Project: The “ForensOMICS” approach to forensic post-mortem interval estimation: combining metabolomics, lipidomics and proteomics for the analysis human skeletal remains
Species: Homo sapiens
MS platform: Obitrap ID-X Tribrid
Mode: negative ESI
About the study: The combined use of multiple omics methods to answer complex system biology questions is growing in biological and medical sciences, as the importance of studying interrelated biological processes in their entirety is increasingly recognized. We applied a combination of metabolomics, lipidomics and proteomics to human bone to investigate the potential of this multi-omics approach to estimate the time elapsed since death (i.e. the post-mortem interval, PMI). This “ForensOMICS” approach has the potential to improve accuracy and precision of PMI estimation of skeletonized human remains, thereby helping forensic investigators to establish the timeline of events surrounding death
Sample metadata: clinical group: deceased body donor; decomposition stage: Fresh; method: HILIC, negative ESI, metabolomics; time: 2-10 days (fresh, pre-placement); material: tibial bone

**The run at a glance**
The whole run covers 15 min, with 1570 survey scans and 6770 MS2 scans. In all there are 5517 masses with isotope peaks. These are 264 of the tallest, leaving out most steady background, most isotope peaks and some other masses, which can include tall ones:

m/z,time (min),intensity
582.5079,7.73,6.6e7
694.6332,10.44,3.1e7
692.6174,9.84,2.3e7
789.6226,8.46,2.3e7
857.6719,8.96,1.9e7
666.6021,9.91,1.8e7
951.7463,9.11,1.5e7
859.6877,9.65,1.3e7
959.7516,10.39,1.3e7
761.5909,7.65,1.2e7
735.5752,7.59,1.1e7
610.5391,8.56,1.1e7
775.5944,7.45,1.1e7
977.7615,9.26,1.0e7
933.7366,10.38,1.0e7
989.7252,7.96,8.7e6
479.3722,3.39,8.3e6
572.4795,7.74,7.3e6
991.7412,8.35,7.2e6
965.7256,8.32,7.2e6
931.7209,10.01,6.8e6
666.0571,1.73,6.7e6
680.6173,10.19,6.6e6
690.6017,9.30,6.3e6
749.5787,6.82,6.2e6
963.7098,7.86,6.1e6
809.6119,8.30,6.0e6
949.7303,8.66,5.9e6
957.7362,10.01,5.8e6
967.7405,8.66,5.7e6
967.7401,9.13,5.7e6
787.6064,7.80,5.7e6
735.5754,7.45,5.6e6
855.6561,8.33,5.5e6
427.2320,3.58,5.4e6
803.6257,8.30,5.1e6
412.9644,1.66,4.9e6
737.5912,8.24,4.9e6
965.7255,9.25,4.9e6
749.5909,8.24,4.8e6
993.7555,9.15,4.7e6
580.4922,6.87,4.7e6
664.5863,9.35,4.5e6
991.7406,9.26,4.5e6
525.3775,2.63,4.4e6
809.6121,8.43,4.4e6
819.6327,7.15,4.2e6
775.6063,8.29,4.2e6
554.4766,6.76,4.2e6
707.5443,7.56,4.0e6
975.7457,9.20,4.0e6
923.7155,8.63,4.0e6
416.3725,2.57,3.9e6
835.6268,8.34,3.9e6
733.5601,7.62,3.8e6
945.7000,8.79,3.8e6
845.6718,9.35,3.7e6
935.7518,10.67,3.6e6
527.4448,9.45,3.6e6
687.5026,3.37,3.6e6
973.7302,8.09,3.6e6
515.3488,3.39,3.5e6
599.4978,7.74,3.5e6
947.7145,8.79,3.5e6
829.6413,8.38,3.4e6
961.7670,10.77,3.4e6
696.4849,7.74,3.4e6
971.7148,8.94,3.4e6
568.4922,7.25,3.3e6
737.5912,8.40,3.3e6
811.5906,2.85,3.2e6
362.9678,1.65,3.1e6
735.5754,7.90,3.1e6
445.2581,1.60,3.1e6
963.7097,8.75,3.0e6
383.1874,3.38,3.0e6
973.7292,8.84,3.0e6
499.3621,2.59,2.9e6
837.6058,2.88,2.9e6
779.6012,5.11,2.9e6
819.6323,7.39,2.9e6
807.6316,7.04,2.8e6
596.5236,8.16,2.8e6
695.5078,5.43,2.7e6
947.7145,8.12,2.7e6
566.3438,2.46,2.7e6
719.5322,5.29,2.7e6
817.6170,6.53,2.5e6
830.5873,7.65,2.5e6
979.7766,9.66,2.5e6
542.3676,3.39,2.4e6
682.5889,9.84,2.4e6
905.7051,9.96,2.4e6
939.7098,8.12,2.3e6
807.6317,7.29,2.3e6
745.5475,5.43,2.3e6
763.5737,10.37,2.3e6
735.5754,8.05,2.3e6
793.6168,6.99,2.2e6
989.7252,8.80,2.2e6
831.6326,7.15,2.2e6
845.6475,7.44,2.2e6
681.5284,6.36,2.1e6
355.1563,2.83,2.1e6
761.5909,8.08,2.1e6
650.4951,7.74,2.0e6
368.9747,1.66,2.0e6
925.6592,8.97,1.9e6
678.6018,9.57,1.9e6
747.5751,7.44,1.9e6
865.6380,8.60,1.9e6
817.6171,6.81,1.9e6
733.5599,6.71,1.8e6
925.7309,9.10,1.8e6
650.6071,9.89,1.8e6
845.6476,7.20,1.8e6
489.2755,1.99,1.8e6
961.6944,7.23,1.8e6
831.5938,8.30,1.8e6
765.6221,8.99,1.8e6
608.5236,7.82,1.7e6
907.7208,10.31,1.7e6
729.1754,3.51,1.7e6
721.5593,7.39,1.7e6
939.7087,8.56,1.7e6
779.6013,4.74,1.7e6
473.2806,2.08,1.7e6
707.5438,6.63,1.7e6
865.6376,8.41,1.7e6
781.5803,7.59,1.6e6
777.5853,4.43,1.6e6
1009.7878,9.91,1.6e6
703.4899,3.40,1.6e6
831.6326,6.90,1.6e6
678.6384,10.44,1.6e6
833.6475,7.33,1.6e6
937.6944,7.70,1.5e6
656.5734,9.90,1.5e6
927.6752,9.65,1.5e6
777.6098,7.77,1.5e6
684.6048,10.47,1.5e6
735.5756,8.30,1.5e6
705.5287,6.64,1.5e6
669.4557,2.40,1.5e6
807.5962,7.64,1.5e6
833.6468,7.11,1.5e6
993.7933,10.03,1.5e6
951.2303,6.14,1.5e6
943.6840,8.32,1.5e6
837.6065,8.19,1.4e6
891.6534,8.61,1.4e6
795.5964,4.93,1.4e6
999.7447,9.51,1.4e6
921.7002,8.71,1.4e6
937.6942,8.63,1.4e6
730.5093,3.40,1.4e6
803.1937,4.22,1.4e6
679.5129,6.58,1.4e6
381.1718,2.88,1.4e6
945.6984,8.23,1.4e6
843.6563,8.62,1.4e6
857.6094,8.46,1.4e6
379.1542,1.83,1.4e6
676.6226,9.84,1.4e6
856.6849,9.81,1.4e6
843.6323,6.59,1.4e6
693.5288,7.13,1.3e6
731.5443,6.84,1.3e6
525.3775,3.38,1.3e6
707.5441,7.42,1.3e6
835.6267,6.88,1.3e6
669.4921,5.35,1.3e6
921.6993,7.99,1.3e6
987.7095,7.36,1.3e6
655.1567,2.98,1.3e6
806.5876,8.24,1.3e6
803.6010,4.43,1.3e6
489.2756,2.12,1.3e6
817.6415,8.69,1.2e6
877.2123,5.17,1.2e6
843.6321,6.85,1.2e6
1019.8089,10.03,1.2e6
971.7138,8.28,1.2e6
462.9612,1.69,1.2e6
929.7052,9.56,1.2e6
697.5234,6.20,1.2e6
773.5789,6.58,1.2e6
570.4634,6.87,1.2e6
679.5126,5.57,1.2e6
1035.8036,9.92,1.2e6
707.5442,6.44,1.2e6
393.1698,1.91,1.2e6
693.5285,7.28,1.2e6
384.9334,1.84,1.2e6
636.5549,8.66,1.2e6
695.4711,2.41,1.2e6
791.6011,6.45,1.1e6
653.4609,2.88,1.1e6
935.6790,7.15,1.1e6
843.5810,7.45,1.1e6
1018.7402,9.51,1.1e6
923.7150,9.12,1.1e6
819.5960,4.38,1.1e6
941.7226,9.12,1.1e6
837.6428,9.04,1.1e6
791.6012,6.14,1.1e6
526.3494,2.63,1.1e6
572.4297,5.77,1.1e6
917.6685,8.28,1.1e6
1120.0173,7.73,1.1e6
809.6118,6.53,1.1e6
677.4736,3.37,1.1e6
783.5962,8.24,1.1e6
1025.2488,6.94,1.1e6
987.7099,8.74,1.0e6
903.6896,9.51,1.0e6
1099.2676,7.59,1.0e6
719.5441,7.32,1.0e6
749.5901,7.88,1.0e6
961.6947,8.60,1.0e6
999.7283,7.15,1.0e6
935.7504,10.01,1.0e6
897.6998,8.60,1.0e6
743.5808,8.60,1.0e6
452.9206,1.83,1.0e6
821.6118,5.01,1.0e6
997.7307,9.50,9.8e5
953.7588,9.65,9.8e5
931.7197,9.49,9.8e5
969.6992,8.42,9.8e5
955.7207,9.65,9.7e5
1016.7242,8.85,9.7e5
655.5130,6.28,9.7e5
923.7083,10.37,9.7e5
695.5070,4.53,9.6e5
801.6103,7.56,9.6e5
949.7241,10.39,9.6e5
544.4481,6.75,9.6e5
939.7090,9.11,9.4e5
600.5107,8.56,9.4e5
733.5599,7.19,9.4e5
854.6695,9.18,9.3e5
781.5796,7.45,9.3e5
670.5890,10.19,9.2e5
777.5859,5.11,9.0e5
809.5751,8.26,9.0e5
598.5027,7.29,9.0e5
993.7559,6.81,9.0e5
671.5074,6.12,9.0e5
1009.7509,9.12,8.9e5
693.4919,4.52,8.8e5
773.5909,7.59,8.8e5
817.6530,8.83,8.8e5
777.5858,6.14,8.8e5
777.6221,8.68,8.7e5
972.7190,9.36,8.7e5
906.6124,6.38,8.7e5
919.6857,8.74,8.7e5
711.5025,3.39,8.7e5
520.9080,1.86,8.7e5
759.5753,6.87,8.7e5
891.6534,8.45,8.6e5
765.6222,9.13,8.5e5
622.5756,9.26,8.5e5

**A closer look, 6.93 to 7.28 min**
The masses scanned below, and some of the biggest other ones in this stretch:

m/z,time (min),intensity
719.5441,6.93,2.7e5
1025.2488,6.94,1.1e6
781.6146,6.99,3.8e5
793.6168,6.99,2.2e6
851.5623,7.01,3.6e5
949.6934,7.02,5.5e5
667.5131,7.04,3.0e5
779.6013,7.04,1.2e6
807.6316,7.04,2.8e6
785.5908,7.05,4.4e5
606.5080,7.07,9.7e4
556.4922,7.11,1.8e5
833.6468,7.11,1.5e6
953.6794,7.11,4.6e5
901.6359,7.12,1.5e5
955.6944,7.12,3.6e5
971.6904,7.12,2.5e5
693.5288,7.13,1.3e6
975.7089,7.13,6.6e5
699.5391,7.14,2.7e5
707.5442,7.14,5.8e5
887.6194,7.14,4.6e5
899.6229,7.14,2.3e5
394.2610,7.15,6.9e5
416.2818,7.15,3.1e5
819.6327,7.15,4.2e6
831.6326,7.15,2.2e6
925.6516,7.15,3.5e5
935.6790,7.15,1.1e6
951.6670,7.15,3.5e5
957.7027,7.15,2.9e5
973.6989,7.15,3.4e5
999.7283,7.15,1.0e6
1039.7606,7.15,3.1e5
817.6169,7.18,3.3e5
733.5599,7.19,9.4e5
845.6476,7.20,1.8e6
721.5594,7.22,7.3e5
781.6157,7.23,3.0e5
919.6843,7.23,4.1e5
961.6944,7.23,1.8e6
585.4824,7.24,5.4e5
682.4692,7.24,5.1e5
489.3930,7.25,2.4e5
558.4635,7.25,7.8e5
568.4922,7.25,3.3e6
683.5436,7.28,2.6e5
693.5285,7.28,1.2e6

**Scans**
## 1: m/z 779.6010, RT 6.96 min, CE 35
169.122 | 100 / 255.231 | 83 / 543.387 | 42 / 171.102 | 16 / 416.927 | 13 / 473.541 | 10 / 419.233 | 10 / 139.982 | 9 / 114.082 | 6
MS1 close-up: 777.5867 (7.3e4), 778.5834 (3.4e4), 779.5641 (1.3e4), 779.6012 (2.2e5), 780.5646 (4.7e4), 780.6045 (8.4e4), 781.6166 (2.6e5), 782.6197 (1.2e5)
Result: Tentative composition C46H83O9-.
Assigned peaks: m/z 169.122 C10H17O2-; m/z 171.102 C9H15O3-; m/z 255.231 C16H31O2-; m/z 543.387 C30H55O8-

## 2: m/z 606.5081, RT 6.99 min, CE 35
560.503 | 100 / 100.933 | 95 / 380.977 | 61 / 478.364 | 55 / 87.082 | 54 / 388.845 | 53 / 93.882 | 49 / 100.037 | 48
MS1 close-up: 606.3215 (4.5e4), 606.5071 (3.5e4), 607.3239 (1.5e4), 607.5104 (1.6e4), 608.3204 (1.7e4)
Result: Tentative composition C37H68NO5-. The spectrum may be mixed.

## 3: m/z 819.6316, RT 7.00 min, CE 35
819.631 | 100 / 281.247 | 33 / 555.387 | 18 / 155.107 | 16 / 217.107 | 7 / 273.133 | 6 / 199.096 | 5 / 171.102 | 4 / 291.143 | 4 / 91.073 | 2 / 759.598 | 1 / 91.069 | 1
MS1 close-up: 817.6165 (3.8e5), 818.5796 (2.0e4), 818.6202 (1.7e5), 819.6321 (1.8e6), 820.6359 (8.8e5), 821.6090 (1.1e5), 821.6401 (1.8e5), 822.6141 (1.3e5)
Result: Tentative composition C49H87O9-.
Assigned peaks: m/z 155.107 C9H15O2-; m/z 171.102 C9H15O3-; m/z 199.096 C10H15O4-; m/z 217.107 C10H17O5-; m/z 273.133 C13H21O6-; m/z 281.247 C18H33O2-; m/z 291.143 C13H23O7-; m/z 555.387 C31H55O8-; m/z 819.631 C49H87O9- precursor

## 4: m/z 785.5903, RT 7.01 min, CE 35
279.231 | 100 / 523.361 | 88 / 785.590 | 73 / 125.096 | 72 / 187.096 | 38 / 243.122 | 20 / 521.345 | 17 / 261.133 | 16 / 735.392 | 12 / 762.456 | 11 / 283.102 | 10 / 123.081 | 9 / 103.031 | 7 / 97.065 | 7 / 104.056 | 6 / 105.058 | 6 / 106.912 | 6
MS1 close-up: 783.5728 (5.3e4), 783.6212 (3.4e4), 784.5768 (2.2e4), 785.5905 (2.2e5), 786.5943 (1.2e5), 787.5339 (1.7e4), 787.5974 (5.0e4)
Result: Tentative composition C48H81O8-.
Assigned peaks: m/z 97.065 C6H9O-; m/z 123.081 C8H11O-; m/z 125.096 C8H13O-; m/z 187.096 C9H15O4-; m/z 243.122 C12H19O5-; m/z 261.133 C12H21O6-; m/z 279.231 C18H31O2-; m/z 521.345 C30H49O7-; m/z 523.361 C30H51O7-; m/z 785.590 C48H81O8- precursor

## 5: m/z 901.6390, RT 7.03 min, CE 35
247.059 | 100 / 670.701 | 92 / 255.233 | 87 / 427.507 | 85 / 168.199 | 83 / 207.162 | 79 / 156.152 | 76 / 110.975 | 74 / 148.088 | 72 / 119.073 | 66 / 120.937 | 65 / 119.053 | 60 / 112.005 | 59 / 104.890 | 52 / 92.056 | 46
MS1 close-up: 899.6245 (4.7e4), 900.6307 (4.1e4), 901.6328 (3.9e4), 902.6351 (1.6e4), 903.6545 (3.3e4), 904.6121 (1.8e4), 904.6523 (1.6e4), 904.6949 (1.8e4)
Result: Tentative composition C51H90NaO11-. This ion alone may not settle the call.

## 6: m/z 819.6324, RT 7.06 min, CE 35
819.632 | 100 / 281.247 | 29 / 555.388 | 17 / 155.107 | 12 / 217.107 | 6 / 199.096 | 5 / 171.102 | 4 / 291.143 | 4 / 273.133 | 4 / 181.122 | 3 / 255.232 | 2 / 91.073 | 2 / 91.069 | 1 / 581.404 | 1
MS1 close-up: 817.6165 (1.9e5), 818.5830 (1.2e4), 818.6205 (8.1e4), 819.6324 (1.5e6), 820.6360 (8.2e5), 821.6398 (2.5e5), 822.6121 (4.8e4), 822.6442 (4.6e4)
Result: Tentative composition C49H87O9-.
Assigned peaks: m/z 155.107 C9H15O2-; m/z 171.102 C9H15O3-; m/z 181.122 C11H17O2-; m/z 199.096 C10H15O4-; m/z 217.107 C10H17O5-; m/z 255.232 C16H31O2-; m/z 273.133 C13H21O6-; m/z 281.247 C18H33O2-; m/z 291.143 C13H23O7-; m/z 555.388 C31H55O8-; m/z 581.404 C33H57O8-; m/z 819.632 C49H87O9- precursor

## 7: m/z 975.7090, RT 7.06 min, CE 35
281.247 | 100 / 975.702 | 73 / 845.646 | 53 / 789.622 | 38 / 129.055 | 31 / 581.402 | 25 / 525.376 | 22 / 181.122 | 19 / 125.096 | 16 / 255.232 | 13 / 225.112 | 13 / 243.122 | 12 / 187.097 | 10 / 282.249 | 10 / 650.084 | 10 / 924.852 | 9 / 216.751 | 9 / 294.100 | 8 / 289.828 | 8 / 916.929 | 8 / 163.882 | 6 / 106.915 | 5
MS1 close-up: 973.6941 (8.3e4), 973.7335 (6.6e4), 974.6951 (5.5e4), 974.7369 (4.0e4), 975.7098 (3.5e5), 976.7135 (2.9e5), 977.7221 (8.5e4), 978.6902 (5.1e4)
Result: Tentative composition C57H99O12-. (p = 0.55).
Assigned peaks: m/z 125.096 C8H13O-; m/z 129.055 C6H9O3-; m/z 181.122 C11H17O2-; m/z 187.097 C9H15O4-; m/z 225.112 C12H17O4-; m/z 243.122 C12H19O5-; m/z 255.232 C16H31O2-; m/z 281.247 C18H33O2-; m/z 581.402 C33H57O8-; m/z 789.622 C48H85O8-; m/z 845.646 C51H89O9-; m/z 975.702 C57H99O12- precursor

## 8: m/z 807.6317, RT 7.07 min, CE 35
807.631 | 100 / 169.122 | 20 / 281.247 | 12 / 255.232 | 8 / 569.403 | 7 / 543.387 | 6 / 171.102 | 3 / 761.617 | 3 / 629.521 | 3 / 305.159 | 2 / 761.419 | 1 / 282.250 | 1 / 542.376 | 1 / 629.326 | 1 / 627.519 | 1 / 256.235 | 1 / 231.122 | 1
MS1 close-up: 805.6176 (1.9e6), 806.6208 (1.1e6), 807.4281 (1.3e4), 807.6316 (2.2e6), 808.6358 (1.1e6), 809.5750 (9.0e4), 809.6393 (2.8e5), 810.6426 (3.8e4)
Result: Tentative composition C48H87O9-. (p = 0.55).
Assigned peaks: m/z 169.122 C10H17O2-; m/z 171.102 C9H15O3-; m/z 231.122 C11H19O5-; m/z 255.232 C16H31O2-; m/z 281.247 C18H33O2-; m/z 305.159 C14H25O7-; m/z 543.387 C30H55O8-; m/z 569.403 C32H57O8-; m/z 627.519 C37H71O7-; m/z 807.631 C48H87O9- precursor

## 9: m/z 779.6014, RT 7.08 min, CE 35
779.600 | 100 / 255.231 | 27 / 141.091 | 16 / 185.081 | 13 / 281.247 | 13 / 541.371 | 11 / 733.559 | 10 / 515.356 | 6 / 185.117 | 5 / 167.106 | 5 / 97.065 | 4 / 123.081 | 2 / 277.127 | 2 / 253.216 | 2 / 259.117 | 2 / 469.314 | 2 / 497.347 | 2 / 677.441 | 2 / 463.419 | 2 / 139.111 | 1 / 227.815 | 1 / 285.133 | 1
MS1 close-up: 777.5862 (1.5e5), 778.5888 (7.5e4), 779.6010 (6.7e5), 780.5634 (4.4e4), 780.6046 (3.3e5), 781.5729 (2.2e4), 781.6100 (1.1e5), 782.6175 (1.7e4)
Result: Tentative composition C46H83O9-.
Assigned peaks: m/z 97.065 C6H9O-; m/z 123.081 C8H11O-; m/z 139.111 C9H15O-; m/z 141.091 C8H13O2-; m/z 167.106 C10H15O2-; m/z 185.081 C9H13O4-; m/z 185.117 C10H17O3-; m/z 253.216 C16H29O2-; m/z 255.231 C16H31O2-; m/z 259.117 C12H19O6-; m/z 277.127 C12H21O7-; m/z 281.247 C18H33O2-; m/z 285.133 C14H21O6-; m/z 469.314 C26H45O7-; m/z 497.347 C28H49O7-; m/z 515.356 C28H51O8-; m/z 541.371 C30H53O8-; m/z 733.559 C44H77O8- loss of C2H6O; m/z 779.600 C46H83O9- precursor

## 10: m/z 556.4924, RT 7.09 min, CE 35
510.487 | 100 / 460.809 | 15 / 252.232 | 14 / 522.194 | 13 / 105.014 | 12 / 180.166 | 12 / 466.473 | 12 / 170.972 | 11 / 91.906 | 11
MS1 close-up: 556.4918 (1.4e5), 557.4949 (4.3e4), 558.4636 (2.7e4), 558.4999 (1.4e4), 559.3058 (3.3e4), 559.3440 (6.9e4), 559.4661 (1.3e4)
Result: Tentative composition C33H66NO5-. (p = 0.63).
Assigned peaks: m/z 252.232 C16H30NO-; m/z 510.487 C32H64NO3- loss of CH2O2

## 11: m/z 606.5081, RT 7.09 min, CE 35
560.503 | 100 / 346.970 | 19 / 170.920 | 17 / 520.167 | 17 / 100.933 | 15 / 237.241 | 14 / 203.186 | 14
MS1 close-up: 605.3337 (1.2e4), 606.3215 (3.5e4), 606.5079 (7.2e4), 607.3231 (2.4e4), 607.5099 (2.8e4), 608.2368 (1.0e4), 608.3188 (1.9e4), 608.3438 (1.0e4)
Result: Tentative composition C37H68NO5-. (p = 0.75).
Assigned peaks: m/z 560.503 C36H66NO3- loss of CH2O2

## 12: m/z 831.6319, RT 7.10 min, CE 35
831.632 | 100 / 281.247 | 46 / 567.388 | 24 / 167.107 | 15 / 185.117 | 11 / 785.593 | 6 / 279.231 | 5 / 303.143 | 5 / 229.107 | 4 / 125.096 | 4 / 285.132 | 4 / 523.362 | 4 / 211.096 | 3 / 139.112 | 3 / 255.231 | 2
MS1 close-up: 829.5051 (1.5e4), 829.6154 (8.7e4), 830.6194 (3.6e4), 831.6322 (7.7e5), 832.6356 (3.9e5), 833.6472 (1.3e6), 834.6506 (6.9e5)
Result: Tentative composition C50H87O9-.
Assigned peaks: m/z 125.096 C8H13O-; m/z 139.112 C9H15O-; m/z 167.107 C10H15O2-; m/z 185.117 C10H17O3-; m/z 211.096 C11H15O4-; m/z 229.107 C11H17O5-; m/z 255.231 C16H31O2-; m/z 279.231 C18H31O2-; m/z 281.247 C18H33O2-; m/z 285.132 C14H21O6-; m/z 303.143 C14H23O7-; m/z 523.362 C30H51O7-; m/z 567.388 C32H55O8-; m/z 785.593 C48H81O8- loss of C2H6O; m/z 831.632 C50H87O9- precursor

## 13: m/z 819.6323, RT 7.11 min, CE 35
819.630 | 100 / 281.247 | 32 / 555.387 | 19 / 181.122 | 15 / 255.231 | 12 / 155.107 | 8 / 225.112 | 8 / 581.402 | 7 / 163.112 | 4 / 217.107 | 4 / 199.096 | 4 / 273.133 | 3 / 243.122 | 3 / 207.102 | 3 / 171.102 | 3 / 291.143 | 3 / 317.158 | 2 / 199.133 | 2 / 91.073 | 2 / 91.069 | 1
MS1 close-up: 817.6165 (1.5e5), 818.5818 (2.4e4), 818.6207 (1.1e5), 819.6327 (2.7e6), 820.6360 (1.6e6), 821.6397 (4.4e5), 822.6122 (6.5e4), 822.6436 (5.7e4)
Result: Tentative composition C49H87O9-.
Assigned peaks: m/z 155.107 C9H15O2-; m/z 163.112 C11H15O-; m/z 171.102 C9H15O3-; m/z 181.122 C11H17O2-; m/z 199.096 C10H15O4-; m/z 199.133 C11H19O3-; m/z 207.102 C12H15O3-; m/z 217.107 C10H17O5-; m/z 225.112 C12H17O4-; m/z 243.122 C12H19O5-; m/z 255.231 C16H31O2-; m/z 273.133 C13H21O6-; m/z 281.247 C18H33O2-; m/z 291.143 C13H23O7-; m/z 317.158 C15H25O7-; m/z 555.387 C31H55O8-; m/z 581.402 C33H57O8-; m/z 819.630 C49H87O9- precursor

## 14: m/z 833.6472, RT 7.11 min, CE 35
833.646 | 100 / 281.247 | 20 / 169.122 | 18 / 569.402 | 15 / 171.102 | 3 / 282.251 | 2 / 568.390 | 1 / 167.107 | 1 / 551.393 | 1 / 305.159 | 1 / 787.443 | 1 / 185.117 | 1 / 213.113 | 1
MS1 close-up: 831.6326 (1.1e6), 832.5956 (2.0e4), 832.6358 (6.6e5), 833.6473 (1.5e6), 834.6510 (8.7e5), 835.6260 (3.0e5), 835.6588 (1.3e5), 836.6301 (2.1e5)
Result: Tentative composition C50H89O9-.
Assigned peaks: m/z 167.107 C10H15O2-; m/z 169.122 C10H17O2-; m/z 171.102 C9H15O3-; m/z 185.117 C10H17O3-; m/z 213.113 C11H17O4-; m/z 281.247 C18H33O2-; m/z 305.159 C14H25O7-; m/z 551.393 C32H55O7-; m/z 569.402 C32H57O8-; m/z 833.646 C50H89O9- precursor

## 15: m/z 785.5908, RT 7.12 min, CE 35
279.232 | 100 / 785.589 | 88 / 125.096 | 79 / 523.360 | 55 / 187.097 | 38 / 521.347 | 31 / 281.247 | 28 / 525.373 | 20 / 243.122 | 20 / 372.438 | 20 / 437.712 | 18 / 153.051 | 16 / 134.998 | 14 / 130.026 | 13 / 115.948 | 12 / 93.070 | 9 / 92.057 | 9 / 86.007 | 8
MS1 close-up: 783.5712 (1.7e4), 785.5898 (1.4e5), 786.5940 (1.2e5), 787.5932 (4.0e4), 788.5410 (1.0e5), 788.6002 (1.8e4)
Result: Tentative composition C48H81O8-.
Assigned peaks: m/z 93.070 C7H9-; m/z 125.096 C8H13O-; m/z 187.097 C9H15O4-; m/z 243.122 C12H19O5-; m/z 279.232 C18H31O2-; m/z 281.247 C18H33O2-; m/z 521.347 C30H49O7-; m/z 523.360 C30H51O7-; m/z 525.373 C30H53O7-; m/z 785.589 C48H81O8- precursor

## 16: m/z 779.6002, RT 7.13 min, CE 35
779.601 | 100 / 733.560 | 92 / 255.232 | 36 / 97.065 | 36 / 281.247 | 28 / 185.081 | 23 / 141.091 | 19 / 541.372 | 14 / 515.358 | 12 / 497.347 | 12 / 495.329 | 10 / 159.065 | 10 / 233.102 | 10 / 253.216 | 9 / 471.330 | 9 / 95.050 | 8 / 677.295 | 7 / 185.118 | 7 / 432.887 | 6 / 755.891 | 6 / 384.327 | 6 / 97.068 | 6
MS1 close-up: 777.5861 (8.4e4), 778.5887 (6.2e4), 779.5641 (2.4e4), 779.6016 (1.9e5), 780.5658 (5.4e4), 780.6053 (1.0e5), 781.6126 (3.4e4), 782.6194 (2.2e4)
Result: Tentative composition C46H83O9-.
Assigned peaks: m/z 95.050 C6H7O-; m/z 97.065 C6H9O-; m/z 141.091 C8H13O2-; m/z 159.065 C7H11O4-; m/z 185.081 C9H13O4-; m/z 185.118 C10H17O3-; m/z 233.102 C10H17O6-; m/z 253.216 C16H29O2-; m/z 255.232 C16H31O2-; m/z 281.247 C18H33O2-; m/z 471.330 C26H47O7-; m/z 495.329 C28H47O7-; m/z 497.347 C28H49O7-; m/z 515.358 C28H51O8-; m/z 541.372 C30H53O8-; m/z 733.560 C44H77O8- loss of C2H6O; m/z 779.601 C46H83O9- precursor

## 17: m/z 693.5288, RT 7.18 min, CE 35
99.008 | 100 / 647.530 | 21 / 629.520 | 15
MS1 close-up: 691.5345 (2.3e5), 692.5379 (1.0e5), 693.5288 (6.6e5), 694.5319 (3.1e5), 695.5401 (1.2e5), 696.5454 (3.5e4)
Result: C41H73O8-; most likely C41H74O8 as [M-H]-. No structure assigned. This scan alone may not settle the call. (p = 0.86).
Assigned peaks: m/z 99.008 C4H3O3-

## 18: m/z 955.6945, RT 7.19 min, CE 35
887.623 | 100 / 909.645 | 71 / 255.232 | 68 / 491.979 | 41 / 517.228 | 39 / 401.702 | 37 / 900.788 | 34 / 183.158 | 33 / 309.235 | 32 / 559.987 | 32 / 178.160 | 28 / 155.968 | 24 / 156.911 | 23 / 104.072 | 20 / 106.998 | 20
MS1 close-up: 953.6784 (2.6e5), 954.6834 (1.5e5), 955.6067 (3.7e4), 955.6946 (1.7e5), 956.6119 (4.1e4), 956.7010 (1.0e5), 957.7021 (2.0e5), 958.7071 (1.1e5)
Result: Losses from the precursor: C2H6O to 909.645.

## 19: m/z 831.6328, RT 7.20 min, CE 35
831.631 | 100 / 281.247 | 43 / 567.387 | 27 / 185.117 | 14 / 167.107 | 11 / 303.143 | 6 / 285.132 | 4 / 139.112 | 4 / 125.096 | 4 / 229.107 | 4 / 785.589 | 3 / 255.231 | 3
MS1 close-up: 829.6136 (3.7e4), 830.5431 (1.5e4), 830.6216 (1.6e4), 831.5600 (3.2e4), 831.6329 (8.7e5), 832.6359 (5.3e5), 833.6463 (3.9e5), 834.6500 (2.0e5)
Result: Tentative composition C50H87O9-.
Assigned peaks: m/z 125.096 C8H13O-; m/z 139.112 C9H15O-; m/z 167.107 C10H15O2-; m/z 185.117 C10H17O3-; m/z 229.107 C11H17O5-; m/z 255.231 C16H31O2-; m/z 281.247 C18H33O2-; m/z 285.132 C14H21O6-; m/z 303.143 C14H23O7-; m/z 567.387 C32H55O8-; m/z 785.589 C48H81O8- loss of C2H6O; m/z 831.631 C50H87O9- precursor

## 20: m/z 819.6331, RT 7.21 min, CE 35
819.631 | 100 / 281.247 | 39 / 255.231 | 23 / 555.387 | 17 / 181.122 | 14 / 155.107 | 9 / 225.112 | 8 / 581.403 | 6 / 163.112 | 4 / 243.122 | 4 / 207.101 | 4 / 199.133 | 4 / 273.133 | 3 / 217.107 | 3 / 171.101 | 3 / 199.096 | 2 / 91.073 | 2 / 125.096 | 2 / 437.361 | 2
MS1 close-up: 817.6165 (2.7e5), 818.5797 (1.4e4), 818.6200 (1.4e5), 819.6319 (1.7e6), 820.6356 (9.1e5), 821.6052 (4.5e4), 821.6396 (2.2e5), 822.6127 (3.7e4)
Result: Tentative composition C49H87O9-.
Assigned peaks: m/z 125.096 C8H13O-; m/z 155.107 C9H15O2-; m/z 163.112 C11H15O-; m/z 171.101 C9H15O3-; m/z 181.122 C11H17O2-; m/z 199.096 C10H15O4-; m/z 199.133 C11H19O3-; m/z 207.101 C12H15O3-; m/z 217.107 C10H17O5-; m/z 225.112 C12H17O4-; m/z 243.122 C12H19O5-; m/z 255.231 C16H31O2-; m/z 273.133 C13H21O6-; m/z 281.247 C18H33O2-; m/z 437.361 C27H49O4-; m/z 555.387 C31H55O8-; m/z 581.403 C33H57O8-; m/z 819.631 C49H87O9- precursor

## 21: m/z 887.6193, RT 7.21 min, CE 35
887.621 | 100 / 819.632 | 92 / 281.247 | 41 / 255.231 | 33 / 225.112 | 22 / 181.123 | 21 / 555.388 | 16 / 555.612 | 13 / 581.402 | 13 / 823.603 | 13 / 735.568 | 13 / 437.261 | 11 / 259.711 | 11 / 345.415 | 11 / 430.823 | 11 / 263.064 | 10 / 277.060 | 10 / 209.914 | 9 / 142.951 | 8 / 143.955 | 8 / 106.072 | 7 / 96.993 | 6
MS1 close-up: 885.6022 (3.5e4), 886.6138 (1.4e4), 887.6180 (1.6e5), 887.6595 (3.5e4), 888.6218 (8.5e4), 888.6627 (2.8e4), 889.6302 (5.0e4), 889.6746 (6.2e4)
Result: Tentative composition C50H88NaO11-.
Assigned peaks: m/z 96.993 C4HO3-; m/z 181.123 C11H17O2-; m/z 255.231 C16H31O2-; m/z 823.603 C49H84NaO8- loss of CH2O2 + H2O; m/z 887.621 C50H88NaO11- precursor

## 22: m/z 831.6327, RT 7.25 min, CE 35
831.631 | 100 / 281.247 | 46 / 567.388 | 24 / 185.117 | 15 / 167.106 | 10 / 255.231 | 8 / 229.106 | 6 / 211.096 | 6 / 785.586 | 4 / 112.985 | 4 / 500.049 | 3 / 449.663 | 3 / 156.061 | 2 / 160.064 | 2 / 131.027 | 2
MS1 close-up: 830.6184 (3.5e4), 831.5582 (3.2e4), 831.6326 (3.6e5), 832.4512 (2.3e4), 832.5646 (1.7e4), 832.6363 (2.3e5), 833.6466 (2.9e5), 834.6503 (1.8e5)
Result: Tentative composition C50H87O9-.
Assigned peaks: m/z 167.106 C10H15O2-; m/z 185.117 C10H17O3-; m/z 211.096 C11H15O4-; m/z 229.106 C11H17O5-; m/z 255.231 C16H31O2-; m/z 281.247 C18H33O2-; m/z 567.388 C32H55O8-; m/z 785.586 C48H81O8- loss of C2H6O; m/z 831.631 C50H87O9- precursor

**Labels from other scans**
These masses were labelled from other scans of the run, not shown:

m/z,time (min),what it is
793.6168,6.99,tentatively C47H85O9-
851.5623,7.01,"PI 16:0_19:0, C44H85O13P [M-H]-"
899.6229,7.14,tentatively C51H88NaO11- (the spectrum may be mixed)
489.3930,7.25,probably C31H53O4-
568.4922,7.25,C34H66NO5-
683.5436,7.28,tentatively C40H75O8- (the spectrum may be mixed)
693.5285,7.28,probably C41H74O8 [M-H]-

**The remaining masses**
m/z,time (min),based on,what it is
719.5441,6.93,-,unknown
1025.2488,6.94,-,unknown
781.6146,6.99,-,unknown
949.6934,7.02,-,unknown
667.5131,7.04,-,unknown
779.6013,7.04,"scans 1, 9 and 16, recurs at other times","tentatively C46H83O9- (perhaps background, or a peak's tail)"
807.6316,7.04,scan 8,tentatively C48H87O9-
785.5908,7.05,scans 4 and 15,tentatively C48H81O8-
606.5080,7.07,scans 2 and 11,tentatively C37H68NO5- (the spectrum may be mixed)
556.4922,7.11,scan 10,tentatively C33H66NO5-
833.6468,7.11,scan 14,tentatively C50H89O9-
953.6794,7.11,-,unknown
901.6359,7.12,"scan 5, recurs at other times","tentatively C51H90NaO11- (perhaps background, or a peak's tail)"
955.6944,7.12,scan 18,unknown
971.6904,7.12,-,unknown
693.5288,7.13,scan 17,probably C41H74O8 [M-H]-
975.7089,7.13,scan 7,tentatively C57H99O12-
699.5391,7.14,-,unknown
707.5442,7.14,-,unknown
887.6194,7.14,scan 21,tentatively C50H88NaO11-
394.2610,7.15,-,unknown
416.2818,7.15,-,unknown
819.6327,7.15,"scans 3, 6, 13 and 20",tentatively C49H87O9-
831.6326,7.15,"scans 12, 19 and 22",tentatively C50H87O9-
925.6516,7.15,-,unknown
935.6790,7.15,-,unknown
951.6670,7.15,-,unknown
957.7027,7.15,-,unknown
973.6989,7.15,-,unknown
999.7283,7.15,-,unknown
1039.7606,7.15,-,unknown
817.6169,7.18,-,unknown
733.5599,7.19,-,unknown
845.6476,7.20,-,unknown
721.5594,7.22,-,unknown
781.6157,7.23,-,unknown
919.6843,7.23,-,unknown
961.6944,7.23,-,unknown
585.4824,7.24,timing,probably [M+NO3]- of the molecule that gives 568.4922 (C33H65NO3)
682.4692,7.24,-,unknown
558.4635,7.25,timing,probably [M+Cl]- of the molecule that gives 568.4922 (C33H65NO3)

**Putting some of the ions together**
- At 7.25 min, 3 masses probably come from one molecule, C33H65NO3: 568.4922 [M+HCOO]-, 558.4635 [M+Cl]- and 585.4824 [M+NO3]-.